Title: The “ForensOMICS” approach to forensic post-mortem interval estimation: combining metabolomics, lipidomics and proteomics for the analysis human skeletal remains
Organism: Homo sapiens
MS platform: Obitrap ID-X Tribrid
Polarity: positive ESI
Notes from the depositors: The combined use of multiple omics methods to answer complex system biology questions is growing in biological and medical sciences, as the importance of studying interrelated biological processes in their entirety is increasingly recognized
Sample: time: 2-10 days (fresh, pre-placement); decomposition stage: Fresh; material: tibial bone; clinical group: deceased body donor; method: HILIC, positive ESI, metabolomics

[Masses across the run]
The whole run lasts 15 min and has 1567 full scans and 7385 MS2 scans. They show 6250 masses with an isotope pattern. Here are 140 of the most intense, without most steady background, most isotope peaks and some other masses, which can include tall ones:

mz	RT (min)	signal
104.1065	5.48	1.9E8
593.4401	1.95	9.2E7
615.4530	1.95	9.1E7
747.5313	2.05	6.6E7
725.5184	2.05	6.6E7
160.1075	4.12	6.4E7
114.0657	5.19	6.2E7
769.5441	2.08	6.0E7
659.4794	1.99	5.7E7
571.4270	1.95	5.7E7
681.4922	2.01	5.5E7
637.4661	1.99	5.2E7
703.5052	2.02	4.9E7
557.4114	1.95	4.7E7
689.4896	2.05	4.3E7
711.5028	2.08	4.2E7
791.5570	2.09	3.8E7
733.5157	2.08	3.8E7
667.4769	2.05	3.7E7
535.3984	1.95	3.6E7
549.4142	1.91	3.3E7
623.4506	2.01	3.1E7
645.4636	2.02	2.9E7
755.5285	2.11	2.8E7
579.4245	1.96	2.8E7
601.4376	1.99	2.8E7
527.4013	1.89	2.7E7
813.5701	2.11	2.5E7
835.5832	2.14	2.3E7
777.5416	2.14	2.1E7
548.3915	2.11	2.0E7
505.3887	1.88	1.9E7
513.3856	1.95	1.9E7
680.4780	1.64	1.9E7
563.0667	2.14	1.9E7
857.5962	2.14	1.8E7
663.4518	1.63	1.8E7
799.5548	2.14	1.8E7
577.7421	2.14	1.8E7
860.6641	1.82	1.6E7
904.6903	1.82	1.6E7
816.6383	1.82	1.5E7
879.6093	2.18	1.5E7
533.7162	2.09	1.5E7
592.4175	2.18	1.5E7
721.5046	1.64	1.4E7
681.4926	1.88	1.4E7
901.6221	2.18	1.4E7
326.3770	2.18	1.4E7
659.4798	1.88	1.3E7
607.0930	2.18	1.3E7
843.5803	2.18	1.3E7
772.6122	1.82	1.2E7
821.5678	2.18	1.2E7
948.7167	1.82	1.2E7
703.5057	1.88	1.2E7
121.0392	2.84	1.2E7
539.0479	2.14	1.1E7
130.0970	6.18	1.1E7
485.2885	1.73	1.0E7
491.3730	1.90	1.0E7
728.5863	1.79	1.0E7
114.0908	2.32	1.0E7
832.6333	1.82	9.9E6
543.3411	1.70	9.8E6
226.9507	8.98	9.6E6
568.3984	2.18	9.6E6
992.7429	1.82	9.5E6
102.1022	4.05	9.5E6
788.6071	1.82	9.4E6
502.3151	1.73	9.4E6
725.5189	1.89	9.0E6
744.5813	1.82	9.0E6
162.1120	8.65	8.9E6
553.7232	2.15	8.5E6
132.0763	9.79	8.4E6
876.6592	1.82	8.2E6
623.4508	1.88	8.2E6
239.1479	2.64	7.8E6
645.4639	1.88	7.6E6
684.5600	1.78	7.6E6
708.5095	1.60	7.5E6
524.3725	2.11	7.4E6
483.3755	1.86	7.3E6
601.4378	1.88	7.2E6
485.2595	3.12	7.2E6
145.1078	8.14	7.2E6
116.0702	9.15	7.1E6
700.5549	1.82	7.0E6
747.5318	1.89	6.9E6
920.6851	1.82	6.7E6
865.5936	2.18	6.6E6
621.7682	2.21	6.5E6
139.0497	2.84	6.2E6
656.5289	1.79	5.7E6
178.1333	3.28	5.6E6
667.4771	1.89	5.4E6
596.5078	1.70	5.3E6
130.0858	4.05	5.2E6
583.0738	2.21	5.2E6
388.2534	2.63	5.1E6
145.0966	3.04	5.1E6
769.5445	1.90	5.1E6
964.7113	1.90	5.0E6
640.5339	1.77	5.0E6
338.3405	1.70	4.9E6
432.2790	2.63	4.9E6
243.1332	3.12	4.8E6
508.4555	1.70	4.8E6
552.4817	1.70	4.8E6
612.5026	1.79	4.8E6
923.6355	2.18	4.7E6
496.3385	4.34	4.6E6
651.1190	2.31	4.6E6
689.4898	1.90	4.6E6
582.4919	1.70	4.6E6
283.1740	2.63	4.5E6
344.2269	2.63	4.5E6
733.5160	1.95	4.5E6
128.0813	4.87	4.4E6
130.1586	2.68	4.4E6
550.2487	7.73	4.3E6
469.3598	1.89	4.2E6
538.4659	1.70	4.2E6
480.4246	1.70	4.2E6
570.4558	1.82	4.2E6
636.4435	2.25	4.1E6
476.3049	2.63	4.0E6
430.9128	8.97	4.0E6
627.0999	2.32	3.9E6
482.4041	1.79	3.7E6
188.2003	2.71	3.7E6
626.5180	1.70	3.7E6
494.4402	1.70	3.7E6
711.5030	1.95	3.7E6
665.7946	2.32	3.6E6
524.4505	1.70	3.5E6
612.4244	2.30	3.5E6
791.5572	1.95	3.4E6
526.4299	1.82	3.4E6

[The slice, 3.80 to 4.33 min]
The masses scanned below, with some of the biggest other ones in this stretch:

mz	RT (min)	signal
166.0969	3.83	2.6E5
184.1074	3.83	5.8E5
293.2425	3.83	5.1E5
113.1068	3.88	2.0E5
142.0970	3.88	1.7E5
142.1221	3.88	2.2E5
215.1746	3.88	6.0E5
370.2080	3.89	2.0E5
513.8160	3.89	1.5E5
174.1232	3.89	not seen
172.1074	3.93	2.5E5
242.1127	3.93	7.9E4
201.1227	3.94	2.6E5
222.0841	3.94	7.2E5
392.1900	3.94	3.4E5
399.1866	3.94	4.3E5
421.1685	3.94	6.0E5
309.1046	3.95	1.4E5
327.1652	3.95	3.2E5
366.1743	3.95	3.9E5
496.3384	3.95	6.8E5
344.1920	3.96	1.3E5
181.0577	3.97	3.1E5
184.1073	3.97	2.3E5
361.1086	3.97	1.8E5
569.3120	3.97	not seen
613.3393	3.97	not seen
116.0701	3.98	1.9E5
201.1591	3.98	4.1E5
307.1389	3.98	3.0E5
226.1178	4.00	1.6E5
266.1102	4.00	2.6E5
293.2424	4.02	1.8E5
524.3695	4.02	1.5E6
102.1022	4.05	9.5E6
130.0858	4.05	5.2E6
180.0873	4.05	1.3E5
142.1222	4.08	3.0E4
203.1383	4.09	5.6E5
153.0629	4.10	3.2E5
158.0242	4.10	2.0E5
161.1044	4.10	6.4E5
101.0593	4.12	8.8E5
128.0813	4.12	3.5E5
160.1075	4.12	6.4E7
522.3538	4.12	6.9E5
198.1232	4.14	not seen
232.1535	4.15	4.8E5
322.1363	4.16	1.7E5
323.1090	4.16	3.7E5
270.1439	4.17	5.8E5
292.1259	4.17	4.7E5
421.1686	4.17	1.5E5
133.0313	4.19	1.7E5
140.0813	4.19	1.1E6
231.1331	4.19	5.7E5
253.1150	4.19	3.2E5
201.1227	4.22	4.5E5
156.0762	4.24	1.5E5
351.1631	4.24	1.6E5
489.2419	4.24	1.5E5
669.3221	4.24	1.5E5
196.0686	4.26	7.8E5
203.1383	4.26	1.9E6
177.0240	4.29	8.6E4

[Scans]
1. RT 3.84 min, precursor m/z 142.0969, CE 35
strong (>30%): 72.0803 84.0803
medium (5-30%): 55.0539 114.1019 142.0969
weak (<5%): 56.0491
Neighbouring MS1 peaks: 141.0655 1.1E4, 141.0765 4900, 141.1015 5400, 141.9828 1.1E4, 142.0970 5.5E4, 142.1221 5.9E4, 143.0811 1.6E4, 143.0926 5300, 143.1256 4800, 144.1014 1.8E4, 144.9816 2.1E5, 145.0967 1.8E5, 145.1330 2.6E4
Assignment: Assigned ions: 84.0803 C5H10N+, 72.0803 C4H10N+. Ion C6H12N3O+, likely [M+H]+ of C6H11N3O; structure open. The spectrum may be mixed.
Possible structures for C6H11N3O [M+H]+ (probability):
  2-amino-4-propan-2-yl-1,4-dihydroimidazol-5-one, CC(C)C1N=C(N)NC1=O: 0.04
  2-amino-4-propyl-1,4-dihydroimidazol-5-one, CCCC1N=C(N)NC1=O: 0.03
  4-amino-5-ethyl-5-methyl-1H-imidazol-2-one, CCC1(C)NC(=O)N=C1N: 0.03
  2-amino-4-ethyl-4-methyl-1H-imidazol-5-one, CCC1(C)N=C(N)NC1=O: 0.03
  none of these: 0.87

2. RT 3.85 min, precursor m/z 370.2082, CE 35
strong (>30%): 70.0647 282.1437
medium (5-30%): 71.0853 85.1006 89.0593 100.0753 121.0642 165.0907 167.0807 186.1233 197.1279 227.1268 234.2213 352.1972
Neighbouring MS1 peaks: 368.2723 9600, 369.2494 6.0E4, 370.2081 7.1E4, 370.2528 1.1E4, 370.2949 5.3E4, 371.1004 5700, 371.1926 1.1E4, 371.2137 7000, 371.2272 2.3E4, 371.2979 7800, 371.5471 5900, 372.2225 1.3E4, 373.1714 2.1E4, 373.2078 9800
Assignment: Precursor loses H2O to 352.1972. Formula: undetermined. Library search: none.

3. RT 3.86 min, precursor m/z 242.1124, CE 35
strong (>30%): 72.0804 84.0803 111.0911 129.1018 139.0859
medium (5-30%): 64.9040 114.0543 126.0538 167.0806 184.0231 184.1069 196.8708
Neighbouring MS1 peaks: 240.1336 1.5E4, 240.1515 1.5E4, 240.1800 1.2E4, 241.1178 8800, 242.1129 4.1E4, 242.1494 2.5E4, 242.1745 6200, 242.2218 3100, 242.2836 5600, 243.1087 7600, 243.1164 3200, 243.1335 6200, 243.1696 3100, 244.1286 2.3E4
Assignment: Precursor loses C2H5NO2 to 167.0806. Assigned product ions: 139.0859 C7H11N2O+, 111.0911 C6H11N2+. Ion C10H16N3O4+, likely [M+H]+ of C10H15N3O4; structure open.

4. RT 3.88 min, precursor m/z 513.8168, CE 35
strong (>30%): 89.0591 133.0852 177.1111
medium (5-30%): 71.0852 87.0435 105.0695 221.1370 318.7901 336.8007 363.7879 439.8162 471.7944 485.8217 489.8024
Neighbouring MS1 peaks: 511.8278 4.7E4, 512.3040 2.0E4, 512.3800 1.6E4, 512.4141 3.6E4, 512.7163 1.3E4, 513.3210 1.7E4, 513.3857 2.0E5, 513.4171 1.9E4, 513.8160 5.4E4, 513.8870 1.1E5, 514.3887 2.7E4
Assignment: Likely inorganic or metal-containing ion. The spectrum may be mixed.

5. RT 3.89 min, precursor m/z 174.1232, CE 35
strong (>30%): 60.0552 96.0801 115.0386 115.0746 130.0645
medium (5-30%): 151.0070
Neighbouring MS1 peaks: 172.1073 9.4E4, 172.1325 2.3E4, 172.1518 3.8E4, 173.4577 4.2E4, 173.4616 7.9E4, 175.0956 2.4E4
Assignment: Fragments: 115.0746 C6H11O2+, 96.0801 C6H10N+. Ion C7H16N3O2+, likely [M+H]+ of C7H15N3O2; structure open.
Possible structures for C7H15N3O2 [M+H]+ (probability):
  6-carbamimidamidohexanoic acid, N=C(N)NCCCCCC(=O)O: 0.08
  NC(N)=NC(=O)CCCCCO (in silico): 0.05
  none of these: 0.87

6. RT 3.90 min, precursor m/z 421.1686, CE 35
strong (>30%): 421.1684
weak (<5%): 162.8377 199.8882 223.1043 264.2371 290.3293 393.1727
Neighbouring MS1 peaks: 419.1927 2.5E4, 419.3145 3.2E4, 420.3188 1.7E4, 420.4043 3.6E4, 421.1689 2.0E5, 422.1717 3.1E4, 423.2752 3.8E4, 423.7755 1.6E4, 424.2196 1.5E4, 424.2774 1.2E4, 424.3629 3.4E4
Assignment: Precursor loses CO to 393.1727. Best ion formula, uncertain: C17H26N4NaO7+. This ion alone may not settle the call.

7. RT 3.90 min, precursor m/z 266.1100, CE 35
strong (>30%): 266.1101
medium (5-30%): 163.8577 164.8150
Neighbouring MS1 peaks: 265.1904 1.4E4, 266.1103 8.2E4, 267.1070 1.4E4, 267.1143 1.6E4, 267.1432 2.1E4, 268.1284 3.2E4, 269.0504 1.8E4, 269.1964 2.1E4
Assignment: The ion is C10H17N3NaO4+. This ion alone may not settle the call.

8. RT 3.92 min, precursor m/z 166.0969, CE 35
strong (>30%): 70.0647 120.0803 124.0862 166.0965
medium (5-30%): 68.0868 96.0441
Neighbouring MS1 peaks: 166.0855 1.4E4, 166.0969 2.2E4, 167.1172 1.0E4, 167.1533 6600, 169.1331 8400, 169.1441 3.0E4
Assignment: Precursor loses C2H2O to 124.0862. Ion C8H12N3O+, likely [M+H]+ of C8H11N3O; structure open.

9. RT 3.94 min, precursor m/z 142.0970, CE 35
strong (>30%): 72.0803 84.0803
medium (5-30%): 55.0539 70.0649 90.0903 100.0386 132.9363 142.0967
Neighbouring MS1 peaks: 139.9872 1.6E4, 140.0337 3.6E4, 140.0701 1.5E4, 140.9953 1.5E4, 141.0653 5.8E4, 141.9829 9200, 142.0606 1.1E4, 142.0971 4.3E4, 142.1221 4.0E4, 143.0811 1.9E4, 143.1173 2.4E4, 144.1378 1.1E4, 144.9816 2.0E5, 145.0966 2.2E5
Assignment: Fragments: 84.0803 C5H10N+, 72.0803 C4H10N+, 70.0649 C4H8N+, 55.0539 C4H7+. Ion C6H12N3O+, likely [M+H]+ of C6H11N3O; structure open. The spectrum may be mixed.
Possible structures for C6H11N3O [M+H]+ (probability):
  2-amino-4-propan-2-yl-1,4-dihydroimidazol-5-one, CC(C)C1N=C(N)NC1=O: 0.04
  2-amino-4-propyl-1,4-dihydroimidazol-5-one, CCCC1N=C(N)NC1=O: 0.03
  4-amino-5-ethyl-5-methyl-1H-imidazol-2-one, CCC1(C)NC(=O)N=C1N: 0.03
  2-amino-4-ethyl-4-methyl-1H-imidazol-5-one, CCC1(C)N=C(N)NC1=O: 0.03
  none of these: 0.87

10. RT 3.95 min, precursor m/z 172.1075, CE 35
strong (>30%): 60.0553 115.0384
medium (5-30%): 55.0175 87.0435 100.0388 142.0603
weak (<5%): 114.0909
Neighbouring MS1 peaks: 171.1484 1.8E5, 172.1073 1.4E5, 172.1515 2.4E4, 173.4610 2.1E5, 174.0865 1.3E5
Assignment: Ion C7H14N3O2+, likely [M+H]+ of C7H13N3O2; structure open.

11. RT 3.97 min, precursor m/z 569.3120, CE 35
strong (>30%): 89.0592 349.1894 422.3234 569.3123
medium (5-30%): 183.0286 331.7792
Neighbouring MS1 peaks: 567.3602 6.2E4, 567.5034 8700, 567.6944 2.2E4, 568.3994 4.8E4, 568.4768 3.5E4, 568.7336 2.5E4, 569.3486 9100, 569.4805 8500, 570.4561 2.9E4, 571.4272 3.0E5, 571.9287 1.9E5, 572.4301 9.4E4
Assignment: [M+Na]+ of C24H50O13; best candidate, uncertain: dodecaethylene glycol, OCCOCCOCCOCCOCCOCCOCCOCCOCCOCCOCCOCCO.
Possible structures for C24H50O13 [M+Na]+ (probability):
  dodecaethylene glycol, OCCOCCOCCOCCOCCOCCOCCOCCOCCOCCOCCOCCO: 0.68
  none of these: 0.32

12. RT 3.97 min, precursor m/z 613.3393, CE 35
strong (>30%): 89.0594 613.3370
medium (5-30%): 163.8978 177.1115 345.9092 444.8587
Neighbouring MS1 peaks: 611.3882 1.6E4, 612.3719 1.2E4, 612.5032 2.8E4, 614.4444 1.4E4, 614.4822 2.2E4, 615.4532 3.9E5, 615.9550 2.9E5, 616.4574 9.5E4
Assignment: Best ion formula, uncertain: C26H54NaO14+. This scan alone may not settle the call.

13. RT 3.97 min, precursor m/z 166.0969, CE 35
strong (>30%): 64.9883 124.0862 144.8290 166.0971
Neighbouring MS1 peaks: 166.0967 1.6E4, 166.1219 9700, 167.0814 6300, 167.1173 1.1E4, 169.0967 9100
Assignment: Precursor loses C2H2O to 124.0862. Ion C8H12N3O+, likely [M+H]+ of C8H11N3O; structure open.

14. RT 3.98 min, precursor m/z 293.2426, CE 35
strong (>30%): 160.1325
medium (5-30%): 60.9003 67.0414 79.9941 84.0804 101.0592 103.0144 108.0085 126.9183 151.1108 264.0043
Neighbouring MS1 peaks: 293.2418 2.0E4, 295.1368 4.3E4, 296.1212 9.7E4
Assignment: Peaks explained: 160.1325 C8H18NO2+, 101.0592 C5H9O2+, 84.0804 C5H10N+. Likely Edetol, CC(O)CN(CCN(CC(C)O)CC(C)O)CC(C)O or a close isomer (C14H32N2O4, [M+H]+).
Possible structures for C14H32N2O4 [M+H]+ (probability):
  Edetol, CC(O)CN(CCN(CC(C)O)CC(C)O)CC(C)O: 0.29
  OCCCN(CCCO)CCN(CCCO)CCCO: 0.10
  none of these: 0.61

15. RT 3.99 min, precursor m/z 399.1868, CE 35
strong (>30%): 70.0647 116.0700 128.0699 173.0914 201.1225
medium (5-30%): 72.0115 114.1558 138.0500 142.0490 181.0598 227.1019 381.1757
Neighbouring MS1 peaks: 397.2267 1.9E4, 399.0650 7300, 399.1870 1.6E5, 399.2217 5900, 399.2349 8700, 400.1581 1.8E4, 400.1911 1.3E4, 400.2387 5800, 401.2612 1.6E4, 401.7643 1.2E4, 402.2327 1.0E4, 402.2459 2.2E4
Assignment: Precursor loses H2O to 381.1757. Best ion formula, uncertain: C17H27N4O7+.

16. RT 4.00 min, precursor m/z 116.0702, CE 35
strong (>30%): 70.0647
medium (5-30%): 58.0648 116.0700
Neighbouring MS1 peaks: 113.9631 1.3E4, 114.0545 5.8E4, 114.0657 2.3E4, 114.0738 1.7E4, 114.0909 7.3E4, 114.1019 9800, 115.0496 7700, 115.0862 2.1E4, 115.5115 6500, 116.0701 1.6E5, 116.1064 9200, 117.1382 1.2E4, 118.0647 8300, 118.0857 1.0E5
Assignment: Precursor loses CH2O2 to 70.0647. Ion C5H10NO2+, likely [M+H]+ of C5H9NO2; structure open.
Possible structures for C5H9NO2 [M+H]+ (probability):
  Proline, O=C(O)C1CCCN1: 0.30
  none of these: 0.70

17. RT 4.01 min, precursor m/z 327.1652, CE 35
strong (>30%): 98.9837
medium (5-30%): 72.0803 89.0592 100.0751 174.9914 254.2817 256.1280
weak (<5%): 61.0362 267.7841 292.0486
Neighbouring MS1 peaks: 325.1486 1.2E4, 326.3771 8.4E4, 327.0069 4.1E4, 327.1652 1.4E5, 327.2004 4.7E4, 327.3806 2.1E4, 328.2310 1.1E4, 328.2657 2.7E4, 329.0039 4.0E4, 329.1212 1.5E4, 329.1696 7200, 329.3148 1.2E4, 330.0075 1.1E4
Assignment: Formula: undetermined. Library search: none.

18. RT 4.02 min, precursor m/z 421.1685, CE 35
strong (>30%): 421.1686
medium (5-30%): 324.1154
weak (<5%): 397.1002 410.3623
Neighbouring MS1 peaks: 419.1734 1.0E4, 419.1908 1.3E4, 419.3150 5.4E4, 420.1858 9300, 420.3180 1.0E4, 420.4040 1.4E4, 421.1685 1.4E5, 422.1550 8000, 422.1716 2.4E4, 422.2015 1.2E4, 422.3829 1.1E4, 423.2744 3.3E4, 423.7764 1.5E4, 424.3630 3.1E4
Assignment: Ion C17H26N4NaO7+, likely [M+Na]+ of C17H26N4O7; structure open. This ion alone may not settle the call.

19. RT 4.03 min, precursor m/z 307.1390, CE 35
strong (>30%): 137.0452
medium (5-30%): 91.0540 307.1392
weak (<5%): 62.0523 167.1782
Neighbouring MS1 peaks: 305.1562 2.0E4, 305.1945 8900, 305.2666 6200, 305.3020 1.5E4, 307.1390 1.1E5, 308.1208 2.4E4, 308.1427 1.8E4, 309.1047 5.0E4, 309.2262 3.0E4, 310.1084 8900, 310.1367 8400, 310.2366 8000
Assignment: Best ion formula, uncertain: C14H19N4O4+.
Possible structures for C14H18N4O4 [M+H]+ (probability):
  CCCC(=O)C(O)C1CCC(n2cnc3c(=O)[nH]cnc32)O1: 0.14
  none of these: 0.86

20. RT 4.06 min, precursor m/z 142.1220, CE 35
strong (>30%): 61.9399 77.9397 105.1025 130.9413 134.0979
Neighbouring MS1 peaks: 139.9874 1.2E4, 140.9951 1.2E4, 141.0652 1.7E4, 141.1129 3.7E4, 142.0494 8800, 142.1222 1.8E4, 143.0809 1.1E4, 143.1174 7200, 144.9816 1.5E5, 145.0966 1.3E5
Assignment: Best ion formula, uncertain: C8H16NO+. May be an in-source fragment. Some main peaks are unassigned, so the spectrum may be mixed.

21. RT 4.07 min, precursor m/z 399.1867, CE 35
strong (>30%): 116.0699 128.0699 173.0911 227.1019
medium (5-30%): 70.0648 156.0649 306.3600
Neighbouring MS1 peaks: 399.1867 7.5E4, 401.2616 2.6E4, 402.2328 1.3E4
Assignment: Elutes with scan 18, and together they fit one molecule, C17H26N4O7, as [M+Na]+ there and [M+H]+ here. That would make the ion C17H27N4O7+.

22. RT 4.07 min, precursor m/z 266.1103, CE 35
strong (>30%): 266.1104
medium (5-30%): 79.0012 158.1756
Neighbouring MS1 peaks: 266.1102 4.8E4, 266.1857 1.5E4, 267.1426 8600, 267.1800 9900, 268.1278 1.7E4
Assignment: The ion is C10H17N3NaO4+. This ion alone may not settle the call.

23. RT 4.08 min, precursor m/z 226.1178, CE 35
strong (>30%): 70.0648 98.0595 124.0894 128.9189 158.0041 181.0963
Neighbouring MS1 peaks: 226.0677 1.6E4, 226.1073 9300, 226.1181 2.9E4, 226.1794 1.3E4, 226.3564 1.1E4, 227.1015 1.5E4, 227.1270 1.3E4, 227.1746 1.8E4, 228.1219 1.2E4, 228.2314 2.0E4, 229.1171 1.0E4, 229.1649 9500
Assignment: Precursor loses CH3NO to 181.0963. Fragment formulas: 181.0963 C9H13N2O2+, 98.0595 C5H8NO+, 70.0648 C4H8N+. Ion C10H16N3O3+, likely [M+H]+ of C10H15N3O3; structure open. The spectrum may be mixed.

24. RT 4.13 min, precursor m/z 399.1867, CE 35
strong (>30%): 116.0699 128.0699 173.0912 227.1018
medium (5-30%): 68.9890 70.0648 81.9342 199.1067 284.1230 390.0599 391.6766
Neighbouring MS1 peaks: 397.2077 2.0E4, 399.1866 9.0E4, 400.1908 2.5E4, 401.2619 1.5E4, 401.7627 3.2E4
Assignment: Appears at about the same time as scan 18, and the two masses fit one molecule, C17H26N4O7, as [M+Na]+ there and [M+H]+ here. So this ion is probably C17H27N4O7+.

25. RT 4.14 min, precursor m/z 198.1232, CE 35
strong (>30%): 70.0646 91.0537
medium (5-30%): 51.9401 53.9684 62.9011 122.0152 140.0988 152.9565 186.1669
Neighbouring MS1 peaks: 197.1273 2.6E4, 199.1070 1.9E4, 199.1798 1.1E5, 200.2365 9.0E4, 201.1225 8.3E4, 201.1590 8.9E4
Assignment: Best ion formula, uncertain: C9H16N3O2+.

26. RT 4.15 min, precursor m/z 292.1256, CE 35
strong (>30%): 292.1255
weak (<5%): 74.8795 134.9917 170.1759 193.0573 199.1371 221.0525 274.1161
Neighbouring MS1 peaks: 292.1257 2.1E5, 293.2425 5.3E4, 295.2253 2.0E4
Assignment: Best ion formula, uncertain: C12H19N3NaO4+.

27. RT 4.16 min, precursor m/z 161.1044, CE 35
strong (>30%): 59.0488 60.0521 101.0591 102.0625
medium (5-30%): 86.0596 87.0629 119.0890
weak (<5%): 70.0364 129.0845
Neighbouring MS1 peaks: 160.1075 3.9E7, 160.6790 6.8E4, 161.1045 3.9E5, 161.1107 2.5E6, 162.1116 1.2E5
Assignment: Formula: undetermined. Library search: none. The spectrum may be mixed.

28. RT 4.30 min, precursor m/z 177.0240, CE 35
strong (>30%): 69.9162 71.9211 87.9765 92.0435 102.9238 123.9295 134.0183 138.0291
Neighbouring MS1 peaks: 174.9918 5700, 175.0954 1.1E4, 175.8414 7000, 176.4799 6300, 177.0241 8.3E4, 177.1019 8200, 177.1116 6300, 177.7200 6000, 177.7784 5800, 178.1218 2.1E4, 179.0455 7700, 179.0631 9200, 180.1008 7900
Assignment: Likely inorganic or metal-containing ion.

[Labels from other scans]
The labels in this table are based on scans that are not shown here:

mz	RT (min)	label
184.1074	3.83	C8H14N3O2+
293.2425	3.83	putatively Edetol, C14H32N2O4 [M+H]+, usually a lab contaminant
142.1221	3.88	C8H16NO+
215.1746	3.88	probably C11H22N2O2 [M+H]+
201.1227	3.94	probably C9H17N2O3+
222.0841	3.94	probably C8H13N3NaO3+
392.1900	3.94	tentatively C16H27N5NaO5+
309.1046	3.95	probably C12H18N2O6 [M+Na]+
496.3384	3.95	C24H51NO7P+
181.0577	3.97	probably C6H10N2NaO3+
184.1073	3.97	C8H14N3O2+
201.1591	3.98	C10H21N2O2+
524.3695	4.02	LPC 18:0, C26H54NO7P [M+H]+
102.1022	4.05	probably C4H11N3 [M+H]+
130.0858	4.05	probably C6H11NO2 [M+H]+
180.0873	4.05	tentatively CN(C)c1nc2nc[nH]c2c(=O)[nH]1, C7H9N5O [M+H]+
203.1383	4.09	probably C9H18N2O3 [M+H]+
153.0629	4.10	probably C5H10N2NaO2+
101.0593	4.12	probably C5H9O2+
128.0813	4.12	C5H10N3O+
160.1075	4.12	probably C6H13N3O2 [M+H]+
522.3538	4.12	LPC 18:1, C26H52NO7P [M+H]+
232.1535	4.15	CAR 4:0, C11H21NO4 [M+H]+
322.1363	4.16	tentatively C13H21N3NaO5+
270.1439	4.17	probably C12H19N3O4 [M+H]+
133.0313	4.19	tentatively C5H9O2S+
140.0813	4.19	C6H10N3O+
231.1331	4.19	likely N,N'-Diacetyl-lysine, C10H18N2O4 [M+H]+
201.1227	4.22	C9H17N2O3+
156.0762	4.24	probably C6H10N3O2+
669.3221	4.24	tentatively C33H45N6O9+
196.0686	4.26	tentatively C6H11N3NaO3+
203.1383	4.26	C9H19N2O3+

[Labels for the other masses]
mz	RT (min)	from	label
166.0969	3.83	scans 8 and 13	probably C8H11N3O [M+H]+
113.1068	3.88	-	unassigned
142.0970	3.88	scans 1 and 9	probably C6H11N3O [M+H]+ (the spectrum may be mixed)
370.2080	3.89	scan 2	unassigned
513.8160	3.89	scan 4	probably an inorganic or metal-containing ion
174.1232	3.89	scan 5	probably C7H15N3O2 [M+H]+ (not in the survey scan, so doubtful)
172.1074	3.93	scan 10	probably C7H13N3O2 [M+H]+
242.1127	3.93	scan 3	probably C10H15N3O4 [M+H]+
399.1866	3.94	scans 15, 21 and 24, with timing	probably [M+H]+ of the molecule that gives 421.1685 (C17H26N4O7)
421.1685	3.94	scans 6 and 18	probably C17H26N4O7 [M+Na]+
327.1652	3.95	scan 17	unassigned
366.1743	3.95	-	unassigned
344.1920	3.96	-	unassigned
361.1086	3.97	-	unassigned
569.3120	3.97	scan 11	tentatively dodecaethylene glycol, C24H50O13 [M+Na]+, usually a lab contaminant (not in the survey scan, so doubtful)
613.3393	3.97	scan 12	tentatively C26H54NaO14+ (not in the survey scan, so doubtful)
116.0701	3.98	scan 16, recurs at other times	probably C5H9NO2 [M+H]+ (perhaps background, or a peak's tail)
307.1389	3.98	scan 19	tentatively C14H19N4O4+
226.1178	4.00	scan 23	probably C10H15N3O3 [M+H]+ (the spectrum may be mixed)
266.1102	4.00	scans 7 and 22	probably C10H17N3NaO4+
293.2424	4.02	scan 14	likely Edetol or an isomer, C14H32N2O4 [M+H]+, usually a lab contaminant
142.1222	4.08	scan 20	tentatively C8H16NO+ (the spectrum may be mixed)
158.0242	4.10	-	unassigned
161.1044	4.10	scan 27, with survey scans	probably an isotope peak of 160.1075
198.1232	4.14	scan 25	tentatively C9H16N3O2+ (not in the survey scan, so doubtful)
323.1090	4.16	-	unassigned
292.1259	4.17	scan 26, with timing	probably [M+Na]+ of the molecule that gives 270.1439 (C12H19N3O4)
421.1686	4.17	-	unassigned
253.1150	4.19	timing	probably [M+Na]+ of the molecule that gives 231.1331 (likely N,N'-Diacetyl-lysine)
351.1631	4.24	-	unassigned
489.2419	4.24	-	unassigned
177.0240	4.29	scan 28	probably an inorganic or metal-containing ion

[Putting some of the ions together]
- At 3.94 min, 2 masses probably come from one molecule, C17H26N4O7: 421.1685 [M+Na]+ and 399.1866 [M+H]+.
- At 4.17 min, 2 masses probably come from one molecule, C12H19N3O4: 270.1439 [M+H]+ and 292.1259 [M+Na]+.
- At 4.19 min, 2 masses probably come from one molecule, likely N,N'-Diacetyl-lysine (C10H18N2O4): 231.1331 [M+H]+ and 253.1150 [M+Na]+.